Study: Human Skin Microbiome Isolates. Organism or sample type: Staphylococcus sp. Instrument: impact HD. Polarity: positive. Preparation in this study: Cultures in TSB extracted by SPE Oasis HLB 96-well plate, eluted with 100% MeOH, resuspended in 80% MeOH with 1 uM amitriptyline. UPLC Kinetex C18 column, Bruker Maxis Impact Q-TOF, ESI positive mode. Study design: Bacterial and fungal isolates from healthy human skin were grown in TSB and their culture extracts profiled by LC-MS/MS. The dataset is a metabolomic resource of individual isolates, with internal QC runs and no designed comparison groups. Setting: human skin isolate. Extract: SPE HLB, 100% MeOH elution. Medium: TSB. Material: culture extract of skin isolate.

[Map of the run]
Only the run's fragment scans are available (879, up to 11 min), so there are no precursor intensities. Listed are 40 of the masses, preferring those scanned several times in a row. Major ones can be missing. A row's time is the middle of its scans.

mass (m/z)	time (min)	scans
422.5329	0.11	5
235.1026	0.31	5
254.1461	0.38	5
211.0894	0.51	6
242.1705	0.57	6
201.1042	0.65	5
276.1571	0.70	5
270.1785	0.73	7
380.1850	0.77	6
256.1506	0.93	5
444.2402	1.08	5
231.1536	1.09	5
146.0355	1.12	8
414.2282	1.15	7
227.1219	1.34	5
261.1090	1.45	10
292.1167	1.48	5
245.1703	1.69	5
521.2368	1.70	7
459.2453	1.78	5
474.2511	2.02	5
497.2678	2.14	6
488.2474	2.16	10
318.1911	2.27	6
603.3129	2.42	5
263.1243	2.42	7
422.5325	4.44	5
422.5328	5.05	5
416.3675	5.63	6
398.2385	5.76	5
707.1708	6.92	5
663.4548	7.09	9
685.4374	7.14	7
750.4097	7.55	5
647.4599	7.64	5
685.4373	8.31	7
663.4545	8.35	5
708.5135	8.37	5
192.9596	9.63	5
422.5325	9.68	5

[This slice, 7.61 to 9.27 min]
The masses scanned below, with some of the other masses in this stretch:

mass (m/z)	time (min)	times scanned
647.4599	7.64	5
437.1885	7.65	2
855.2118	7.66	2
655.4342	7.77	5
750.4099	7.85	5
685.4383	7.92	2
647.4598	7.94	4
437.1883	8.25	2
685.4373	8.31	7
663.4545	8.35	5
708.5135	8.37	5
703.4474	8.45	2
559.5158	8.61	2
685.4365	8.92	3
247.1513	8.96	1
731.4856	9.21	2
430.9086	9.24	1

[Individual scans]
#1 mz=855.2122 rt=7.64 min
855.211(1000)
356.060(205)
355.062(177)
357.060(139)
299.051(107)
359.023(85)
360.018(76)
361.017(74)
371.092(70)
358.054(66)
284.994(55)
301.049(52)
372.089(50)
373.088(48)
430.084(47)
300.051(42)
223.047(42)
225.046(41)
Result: Best ion formula, uncertain: C42H40NaO18+. A better scan would help confirm this. Estimated probability 0.78.
Peaks:
357.060: C18H13O8+
358.054: C14H14O11+•
359.023: C11H12NaO12+
361.017: C14H10NaO10+
371.092: C23H15O5+
855.211: C42H40NaO18+ (precursor)

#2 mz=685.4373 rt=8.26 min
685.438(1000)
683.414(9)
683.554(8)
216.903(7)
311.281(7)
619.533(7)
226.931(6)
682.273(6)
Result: The ion is C42H63NaO4P+. This ion alone may not settle the call.

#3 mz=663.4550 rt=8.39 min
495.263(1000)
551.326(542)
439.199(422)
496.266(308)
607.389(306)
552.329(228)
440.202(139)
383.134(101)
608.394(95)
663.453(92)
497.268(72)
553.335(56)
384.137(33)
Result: The ion is C42H64O4P+. A better scan would help confirm this.

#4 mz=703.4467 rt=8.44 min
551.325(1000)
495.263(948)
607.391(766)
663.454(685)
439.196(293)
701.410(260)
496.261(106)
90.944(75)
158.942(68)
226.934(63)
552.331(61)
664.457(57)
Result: Best ion formula, uncertain: C42H65NaO5P+. Estimated probability 0.87.
Peaks:
495.263: C28H41NaO4P+
551.325: C32H49NaO4P+
607.391: C38H56O4P+ loss of C4H9NaO
663.454: C42H64O4P+ loss of HNaO

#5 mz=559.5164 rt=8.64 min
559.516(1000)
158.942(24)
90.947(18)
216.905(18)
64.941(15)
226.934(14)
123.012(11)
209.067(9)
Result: Likely inorganic or metal-containing ion. Estimated probability 0.80.

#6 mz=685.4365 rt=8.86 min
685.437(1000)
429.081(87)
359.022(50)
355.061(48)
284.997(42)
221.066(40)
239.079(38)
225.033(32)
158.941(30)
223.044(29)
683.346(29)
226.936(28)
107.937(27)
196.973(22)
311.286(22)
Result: The ion is C42H63NaO4P+. This ion alone may not settle the call.

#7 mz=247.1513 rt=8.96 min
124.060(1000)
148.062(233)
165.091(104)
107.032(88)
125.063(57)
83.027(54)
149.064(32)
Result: No annotation.

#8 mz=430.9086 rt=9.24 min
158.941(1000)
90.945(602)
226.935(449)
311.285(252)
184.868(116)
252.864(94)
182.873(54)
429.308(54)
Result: Likely inorganic or metal-containing ion. Estimated probability 0.80.

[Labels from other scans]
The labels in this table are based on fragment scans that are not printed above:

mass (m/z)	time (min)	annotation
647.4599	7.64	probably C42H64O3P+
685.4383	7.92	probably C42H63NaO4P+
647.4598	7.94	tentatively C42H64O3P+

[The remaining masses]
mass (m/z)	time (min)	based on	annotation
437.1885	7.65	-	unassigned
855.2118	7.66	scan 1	tentatively C42H40NaO18+
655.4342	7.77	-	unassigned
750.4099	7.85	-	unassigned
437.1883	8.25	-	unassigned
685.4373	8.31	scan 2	probably C42H63NaO4P+
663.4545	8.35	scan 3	probably C42H64O4P+
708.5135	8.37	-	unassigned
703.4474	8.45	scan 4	tentatively C42H65NaO5P+
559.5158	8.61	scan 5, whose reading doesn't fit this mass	unassigned
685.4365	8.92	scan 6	probably C42H63NaO4P+
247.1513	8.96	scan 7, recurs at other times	unassigned (perhaps background, or a peak's tail)
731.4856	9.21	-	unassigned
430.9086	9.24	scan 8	probably an inorganic or metal-containing ion